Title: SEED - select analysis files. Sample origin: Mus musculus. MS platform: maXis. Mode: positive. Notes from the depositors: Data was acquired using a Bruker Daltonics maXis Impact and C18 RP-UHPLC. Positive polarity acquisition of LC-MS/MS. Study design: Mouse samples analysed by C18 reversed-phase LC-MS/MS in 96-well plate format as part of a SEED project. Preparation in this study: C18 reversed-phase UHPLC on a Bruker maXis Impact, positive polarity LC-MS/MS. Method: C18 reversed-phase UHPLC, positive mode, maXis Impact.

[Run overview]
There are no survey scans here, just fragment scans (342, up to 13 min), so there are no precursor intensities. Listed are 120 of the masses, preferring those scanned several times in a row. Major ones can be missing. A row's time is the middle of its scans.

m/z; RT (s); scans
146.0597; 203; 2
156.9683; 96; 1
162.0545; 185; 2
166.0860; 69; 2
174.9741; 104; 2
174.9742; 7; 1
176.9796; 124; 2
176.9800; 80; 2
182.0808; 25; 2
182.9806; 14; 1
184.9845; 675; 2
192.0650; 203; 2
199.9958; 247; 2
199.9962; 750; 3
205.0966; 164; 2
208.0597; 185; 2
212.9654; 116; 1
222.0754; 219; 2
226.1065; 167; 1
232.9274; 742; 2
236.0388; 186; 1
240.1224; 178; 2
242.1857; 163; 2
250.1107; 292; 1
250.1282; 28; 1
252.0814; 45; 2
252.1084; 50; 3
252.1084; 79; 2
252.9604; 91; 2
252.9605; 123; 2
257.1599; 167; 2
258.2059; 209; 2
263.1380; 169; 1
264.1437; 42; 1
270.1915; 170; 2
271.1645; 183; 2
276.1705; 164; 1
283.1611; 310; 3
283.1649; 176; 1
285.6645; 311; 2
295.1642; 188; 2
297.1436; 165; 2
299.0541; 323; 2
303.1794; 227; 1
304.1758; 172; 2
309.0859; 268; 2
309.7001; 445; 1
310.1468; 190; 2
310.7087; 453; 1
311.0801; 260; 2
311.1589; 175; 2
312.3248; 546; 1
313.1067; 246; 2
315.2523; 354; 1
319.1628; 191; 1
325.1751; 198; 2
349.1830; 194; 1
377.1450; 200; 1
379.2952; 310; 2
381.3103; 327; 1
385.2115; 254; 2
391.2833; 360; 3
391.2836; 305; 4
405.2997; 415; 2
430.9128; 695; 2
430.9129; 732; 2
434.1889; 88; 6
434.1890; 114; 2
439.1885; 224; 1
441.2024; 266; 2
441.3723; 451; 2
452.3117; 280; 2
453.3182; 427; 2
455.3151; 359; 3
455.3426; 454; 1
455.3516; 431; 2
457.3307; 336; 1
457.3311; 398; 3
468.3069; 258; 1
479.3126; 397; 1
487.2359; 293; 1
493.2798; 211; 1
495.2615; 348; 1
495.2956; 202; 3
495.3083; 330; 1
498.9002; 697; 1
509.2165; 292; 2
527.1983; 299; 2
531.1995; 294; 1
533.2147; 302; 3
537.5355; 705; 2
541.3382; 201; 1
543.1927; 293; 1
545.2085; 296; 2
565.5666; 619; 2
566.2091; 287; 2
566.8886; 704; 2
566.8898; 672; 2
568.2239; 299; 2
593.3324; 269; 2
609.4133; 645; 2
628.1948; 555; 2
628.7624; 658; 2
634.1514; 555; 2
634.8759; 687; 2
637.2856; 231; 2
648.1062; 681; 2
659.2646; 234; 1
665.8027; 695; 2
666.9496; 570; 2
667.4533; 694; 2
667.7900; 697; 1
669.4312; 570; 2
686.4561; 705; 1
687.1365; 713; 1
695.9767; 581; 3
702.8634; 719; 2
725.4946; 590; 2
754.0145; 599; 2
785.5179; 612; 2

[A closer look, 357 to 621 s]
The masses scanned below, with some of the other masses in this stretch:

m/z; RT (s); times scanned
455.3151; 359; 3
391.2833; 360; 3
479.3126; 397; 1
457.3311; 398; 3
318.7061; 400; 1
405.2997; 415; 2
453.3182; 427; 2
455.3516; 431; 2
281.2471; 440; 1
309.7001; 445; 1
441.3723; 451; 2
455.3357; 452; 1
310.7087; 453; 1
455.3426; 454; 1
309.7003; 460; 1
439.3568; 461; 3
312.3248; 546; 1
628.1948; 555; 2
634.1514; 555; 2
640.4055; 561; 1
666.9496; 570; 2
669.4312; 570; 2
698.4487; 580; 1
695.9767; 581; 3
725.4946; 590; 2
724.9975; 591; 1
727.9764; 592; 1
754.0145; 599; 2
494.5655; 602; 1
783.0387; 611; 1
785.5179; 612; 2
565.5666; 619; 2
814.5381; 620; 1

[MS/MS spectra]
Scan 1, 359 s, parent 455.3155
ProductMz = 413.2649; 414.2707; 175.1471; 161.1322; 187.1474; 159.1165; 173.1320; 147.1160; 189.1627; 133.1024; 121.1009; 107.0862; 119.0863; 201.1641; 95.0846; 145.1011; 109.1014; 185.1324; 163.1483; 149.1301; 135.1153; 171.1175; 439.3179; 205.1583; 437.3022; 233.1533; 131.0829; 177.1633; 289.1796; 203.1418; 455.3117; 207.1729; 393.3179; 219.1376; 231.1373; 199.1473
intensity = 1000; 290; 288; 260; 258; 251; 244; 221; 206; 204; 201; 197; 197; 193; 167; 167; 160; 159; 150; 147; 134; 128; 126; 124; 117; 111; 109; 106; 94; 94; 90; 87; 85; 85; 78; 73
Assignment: Best ion formula, uncertain: C29H43O4+.
Peak assignments: 95.0846 C7H11+; 107.0862 C8H11+; 109.1014 C8H13+; 119.0863 C9H11+; 121.1009 C9H13+; 145.1011 C11H13+; 147.1160 C11H15+; 159.1165 C12H15+; 161.1322 C12H17+; 163.1483 C12H19+; 171.1175 C13H15+; 173.1320 C13H17+; 175.1471 C13H19+; 177.1633 C13H21+; 185.1324 C14H17+; 187.1474 C14H19+; 189.1627 C14H21+; 199.1473 C15H19+; 201.1641 C15H21+; 203.1418 C14H19O+; 205.1583 C14H21O+; 219.1376 C14H19O2+; 231.1373 C15H19O2+; 233.1533 C15H21O2+; 289.1796 C18H25O3+; 455.3117 precursor

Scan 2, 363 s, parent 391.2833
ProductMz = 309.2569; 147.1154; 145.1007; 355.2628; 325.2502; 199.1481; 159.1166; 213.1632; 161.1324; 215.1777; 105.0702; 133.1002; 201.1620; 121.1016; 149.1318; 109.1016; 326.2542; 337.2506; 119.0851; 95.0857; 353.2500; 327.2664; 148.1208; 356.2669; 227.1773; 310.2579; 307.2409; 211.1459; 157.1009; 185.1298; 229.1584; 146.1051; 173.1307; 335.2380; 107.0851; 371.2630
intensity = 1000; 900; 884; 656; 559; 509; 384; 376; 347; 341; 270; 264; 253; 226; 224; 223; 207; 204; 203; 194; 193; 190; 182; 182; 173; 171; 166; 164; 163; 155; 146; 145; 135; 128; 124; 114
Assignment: [M+H]+ of C24H38O4; best candidate, uncertain: 12-Ketolithocholic acid, CC(CCC(=O)O)C1CCC2C3CCC4CC(O)CCC4(C)C3CC(=O)C12C.
Ranked candidates for C24H38O4 [M+H]+: 12-Ketolithocholic acid, CC(CCC(=O)O)C1CCC2C3CCC4CC(O)CCC4(C)C3CC(=O)C12C 0.54; CC(CC(O)C(=O)O)C1CCC2C3CCC4CCCCC4(C)C3CC(=O)C12C 0.05; 7beta-Hydroxy-12-oxo-5beta-cholan-24-oic Acid, CC(CCC(=O)O)C1CCC2C3C(O)CC4CCCCC4(C)C3CC(=O)C12C 0.04; other 0.37
Peak assignments: 95.0857 C7H11+; 105.0702 C8H9+; 107.0851 C8H11+; 109.1016 C8H13+; 119.0851 C9H11+; 121.1016 C9H13+; 133.1002 C10H13+; 145.1007 C11H13+; 149.1318 C11H17+; 157.1009 C12H13+; 159.1166 C12H15+; 161.1324 C12H17+; 199.1481 C15H19+; 213.1632 C16H21+; 229.1584 C16H21O+; 307.2409 C23H31+; 309.2569 C23H33+; 355.2628 C24H35O2+

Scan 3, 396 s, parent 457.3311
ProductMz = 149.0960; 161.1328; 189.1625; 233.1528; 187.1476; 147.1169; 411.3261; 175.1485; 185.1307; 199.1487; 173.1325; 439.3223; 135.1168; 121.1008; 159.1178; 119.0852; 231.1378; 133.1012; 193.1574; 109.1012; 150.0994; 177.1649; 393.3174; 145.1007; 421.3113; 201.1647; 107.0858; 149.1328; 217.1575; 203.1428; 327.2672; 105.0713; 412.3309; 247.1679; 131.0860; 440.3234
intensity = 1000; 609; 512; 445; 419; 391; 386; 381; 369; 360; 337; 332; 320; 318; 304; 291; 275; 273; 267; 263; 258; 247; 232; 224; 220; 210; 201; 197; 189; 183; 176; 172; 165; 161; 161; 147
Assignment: Ion C29H45O4+, likely [M+H]+ of C29H44O4; structure open.
Ranked candidates for C29H44O4 [M+H]+: 30-Norhederagenin, C=C1CCC2(C(=O)O)CCC3(C)C(=CCC4C5(C)CCC(O)C(C)(CO)C5CCC43C)C2C1 0.14; CC1=C2C3=CCC4C5(C)CC(O)C(O)C(C)C5CCC4(C)C3(C)CCC2(C(=O)O)CCC1C 0.03; other 0.83
Peak assignments: 107.0858 C8H11+; 109.1012 C8H13+; 119.0852 C9H11+; 121.1008 C9H13+; 131.0860 C10H11+; 133.1012 C10H13+; 135.1168 C10H15+; 145.1007 C11H13+; 147.1169 C11H15+; 149.0960 C10H13O+; 149.1328 C11H17+; 161.1328 C12H17+; 173.1325 C13H17+; 175.1485 C13H19+; 187.1476 C14H19+; 199.1487 C15H19+; 203.1428 C14H19O+; 217.1575 C15H21O+; 231.1378 C15H19O2+; 233.1528 C15H21O2+; 327.2672 C23H35O+; 411.3261 C28H43O2+

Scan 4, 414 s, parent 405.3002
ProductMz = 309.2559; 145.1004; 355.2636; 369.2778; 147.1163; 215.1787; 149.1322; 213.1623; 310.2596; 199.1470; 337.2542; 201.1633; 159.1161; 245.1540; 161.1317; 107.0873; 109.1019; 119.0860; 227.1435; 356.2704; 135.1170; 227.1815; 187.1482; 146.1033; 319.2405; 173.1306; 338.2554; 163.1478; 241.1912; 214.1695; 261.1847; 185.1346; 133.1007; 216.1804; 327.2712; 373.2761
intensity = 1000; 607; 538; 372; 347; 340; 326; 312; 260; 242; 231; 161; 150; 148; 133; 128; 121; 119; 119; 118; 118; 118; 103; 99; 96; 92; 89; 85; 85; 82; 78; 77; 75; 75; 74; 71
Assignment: [M+H]+ of C25H40O4; best candidate, uncertain: methyl (3alpha)-3-hydroxy-12-oxocholan-24-oate, COC(=O)CCC(C)C1CCC2C3CCC4CC(O)CCC4(C)C3CC(=O)C12C.
Ranked candidates for C25H40O4 [M+H]+: methyl (3alpha)-3-hydroxy-12-oxocholan-24-oate, COC(=O)CCC(C)C1CCC2C3CCC4CC(O)CCC4(C)C3CC(=O)C12C 0.52; COC1CCC2(C)C(CCC3C2CC(=O)C2(C)C(C(C)CCC(=O)O)CCC32)C1 0.09; COC(=O)CCC(C)C1CCC2C3CCC4CCCCC4(C)C3C(O)C(=O)C12C 0.08; COC(=O)CCC(C)C1CCC2C3C(=O)CC4CC(O)CCC4(C)C3CCC12C 0.04; other 0.27
Peak assignments: 109.1019 C8H13+; 119.0860 C9H11+; 133.1007 C10H13+; 135.1170 C10H15+; 145.1004 C11H13+; 147.1163 C11H15+; 149.1322 C11H17+; 159.1161 C12H15+; 161.1317 C12H17+; 163.1478 C12H19+; 187.1482 C14H19+; 199.1470 C15H19+; 201.1633 C15H21+; 215.1787 C16H23+; 245.1540 C16H21O2+; 261.1847 C17H25O2+; 319.2405 C24H31+; 355.2636 C24H35O2+; 356.2704 C24H36O2+•; 369.2778 C25H37O2+

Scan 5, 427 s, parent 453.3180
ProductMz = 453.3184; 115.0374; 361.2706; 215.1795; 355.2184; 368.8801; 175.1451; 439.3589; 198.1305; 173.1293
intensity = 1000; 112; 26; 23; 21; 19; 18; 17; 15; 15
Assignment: Ion C24H46NaO6+, likely [M+Na]+ of C24H46O6; structure open. A better scan would help confirm this.
Peak assignments: 115.0374 C3H8NaO3+; 215.1795 C16H23+; 361.2706 C21H38NaO3+; 453.3184 precursor

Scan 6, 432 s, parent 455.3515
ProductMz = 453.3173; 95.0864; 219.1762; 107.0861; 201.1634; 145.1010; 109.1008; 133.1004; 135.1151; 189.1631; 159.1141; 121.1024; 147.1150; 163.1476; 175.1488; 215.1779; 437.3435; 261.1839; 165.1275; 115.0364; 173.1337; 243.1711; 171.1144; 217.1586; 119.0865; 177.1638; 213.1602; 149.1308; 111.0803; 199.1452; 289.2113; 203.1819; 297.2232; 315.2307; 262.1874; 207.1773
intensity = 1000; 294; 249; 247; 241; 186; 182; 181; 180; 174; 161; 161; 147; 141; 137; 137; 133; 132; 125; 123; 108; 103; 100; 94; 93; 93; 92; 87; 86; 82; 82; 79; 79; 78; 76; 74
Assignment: The ion is C30H47O3+. A better scan would help confirm this.

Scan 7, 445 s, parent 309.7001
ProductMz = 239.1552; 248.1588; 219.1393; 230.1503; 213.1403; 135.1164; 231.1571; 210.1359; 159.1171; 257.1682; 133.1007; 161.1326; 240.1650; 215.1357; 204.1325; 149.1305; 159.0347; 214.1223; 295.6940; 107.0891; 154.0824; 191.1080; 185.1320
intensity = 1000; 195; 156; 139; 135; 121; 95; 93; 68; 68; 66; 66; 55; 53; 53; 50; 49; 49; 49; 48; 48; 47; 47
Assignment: Unknown.

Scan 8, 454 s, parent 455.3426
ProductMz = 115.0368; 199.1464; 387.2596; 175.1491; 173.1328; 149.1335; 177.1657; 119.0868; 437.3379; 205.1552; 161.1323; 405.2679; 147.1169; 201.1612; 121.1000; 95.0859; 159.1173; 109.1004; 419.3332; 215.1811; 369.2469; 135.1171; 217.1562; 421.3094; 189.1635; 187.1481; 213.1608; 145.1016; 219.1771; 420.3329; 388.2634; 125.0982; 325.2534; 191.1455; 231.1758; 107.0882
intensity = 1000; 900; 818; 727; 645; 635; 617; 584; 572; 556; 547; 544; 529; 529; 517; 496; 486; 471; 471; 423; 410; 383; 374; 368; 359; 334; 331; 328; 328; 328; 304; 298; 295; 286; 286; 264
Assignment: Low-mass fragments fit 173.1328 C13H17+, 161.1323 C12H17+, 147.1169 C11H15+, 145.1016 C11H13+, 135.1171 C10H15+, 109.1004 C8H13+, 95.0859 C7H11+.

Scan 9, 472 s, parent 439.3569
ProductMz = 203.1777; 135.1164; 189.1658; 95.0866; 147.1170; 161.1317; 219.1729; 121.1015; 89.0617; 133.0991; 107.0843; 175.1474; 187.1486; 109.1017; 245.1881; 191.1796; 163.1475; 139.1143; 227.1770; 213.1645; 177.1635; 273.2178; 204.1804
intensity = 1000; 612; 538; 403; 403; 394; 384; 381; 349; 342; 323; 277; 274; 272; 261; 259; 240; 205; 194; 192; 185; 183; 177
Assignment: The ion is C30H47O2+.

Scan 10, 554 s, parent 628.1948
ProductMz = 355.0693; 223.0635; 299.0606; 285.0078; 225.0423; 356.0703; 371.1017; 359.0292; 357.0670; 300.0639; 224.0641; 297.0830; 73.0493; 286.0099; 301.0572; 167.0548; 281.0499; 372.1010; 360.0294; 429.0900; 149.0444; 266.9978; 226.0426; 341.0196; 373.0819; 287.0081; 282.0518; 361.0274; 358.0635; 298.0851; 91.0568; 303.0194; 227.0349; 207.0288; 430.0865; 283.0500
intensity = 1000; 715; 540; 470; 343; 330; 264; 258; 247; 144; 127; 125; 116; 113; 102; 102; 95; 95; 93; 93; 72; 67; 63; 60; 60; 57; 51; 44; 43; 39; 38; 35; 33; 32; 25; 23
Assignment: Reads as siloxane background ion.

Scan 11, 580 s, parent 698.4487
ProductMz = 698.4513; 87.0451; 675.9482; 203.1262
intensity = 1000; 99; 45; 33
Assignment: Reads as siloxane background ion. A better scan would help confirm this.

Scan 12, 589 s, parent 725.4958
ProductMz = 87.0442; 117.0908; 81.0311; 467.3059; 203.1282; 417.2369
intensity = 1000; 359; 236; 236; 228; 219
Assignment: Low-mass fragments fit 117.0908 C6H13O2+, 87.0442 C4H7O2+.

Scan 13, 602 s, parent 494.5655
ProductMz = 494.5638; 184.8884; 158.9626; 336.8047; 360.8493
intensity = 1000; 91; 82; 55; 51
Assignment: Reads as inorganic or metal-containing ion. A better scan would help confirm this.

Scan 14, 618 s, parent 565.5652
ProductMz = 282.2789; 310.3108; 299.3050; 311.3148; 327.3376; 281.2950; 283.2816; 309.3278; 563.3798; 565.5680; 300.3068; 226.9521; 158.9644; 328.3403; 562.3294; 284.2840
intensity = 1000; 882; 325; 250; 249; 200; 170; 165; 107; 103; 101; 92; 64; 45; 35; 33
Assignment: Likely N-[2-(hexadecanoylamino)ethyl]octadecanamide, CCCCCCCCCCCCCCCCCC(=O)NCCNC(=O)CCCCCCCCCCCCCCC or a close isomer (C36H72N2O2, [M+H]+).
Peak assignments: 281.2950 C18H37N2+; 282.2789 C18H36NO+; 299.3050 C18H39N2O+; 310.3108 C20H40NO+; 327.3376 C20H43N2O+; 565.5680 precursor

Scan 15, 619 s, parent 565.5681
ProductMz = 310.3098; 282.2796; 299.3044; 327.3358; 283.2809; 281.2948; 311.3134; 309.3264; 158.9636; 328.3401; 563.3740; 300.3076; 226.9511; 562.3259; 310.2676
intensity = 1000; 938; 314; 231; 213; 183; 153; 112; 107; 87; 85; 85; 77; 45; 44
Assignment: Likely N-[2-(hexadecanoylamino)ethyl]octadecanamide, CCCCCCCCCCCCCCCCCC(=O)NCCNC(=O)CCCCCCCCCCCCCCC or a close isomer (C36H72N2O2, [M+H]+). Likely class: Fatty Acyls.
Peak assignments: 281.2948 C18H37N2+; 282.2796 C18H36NO+; 299.3044 C18H39N2O+; 309.3264 C20H41N2+; 310.3098 C20H40NO+; 327.3358 C20H43N2O+

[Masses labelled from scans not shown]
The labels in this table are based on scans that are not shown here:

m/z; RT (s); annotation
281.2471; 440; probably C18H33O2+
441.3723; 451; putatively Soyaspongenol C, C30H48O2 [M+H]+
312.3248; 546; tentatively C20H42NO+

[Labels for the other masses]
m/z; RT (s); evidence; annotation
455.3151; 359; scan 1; tentatively C29H43O4+
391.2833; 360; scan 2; tentatively 12-Ketolithocholic acid, C24H38O4 [M+H]+
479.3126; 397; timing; probably [M+Na]+ of the molecule that gives 457.3311 (C29H44O4)
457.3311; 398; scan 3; probably C29H44O4 [M+H]+
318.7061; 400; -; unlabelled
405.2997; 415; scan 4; tentatively methyl (3alpha)-3-hydroxy-12-oxocholan-24-oate, C25H40O4 [M+H]+
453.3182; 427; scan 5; probably C24H46O6 [M+Na]+
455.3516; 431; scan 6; probably C30H47O3+
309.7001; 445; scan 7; unlabelled
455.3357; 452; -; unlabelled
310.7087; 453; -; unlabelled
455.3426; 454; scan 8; unlabelled
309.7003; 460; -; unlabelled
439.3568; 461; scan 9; probably C30H47O2+
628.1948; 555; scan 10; probably a siloxane background ion
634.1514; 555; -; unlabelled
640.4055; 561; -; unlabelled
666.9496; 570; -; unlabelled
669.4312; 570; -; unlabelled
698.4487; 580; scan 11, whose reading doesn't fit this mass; unlabelled
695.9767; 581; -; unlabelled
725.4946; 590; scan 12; unlabelled
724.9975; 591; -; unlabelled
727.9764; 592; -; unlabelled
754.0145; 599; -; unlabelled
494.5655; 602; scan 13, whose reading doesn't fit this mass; unlabelled
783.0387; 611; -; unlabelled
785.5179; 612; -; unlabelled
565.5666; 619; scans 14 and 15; likely N-[2-(hexadecanoylamino)ethyl]octadecanamide or an isomer, C36H72N2O2 [M+H]+, usually a lab contaminant
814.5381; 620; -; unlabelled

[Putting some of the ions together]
- At 398 s, 2 masses probably come from one molecule, C29H44O4: 457.3311 [M+H]+ and 479.3126 [M+Na]+.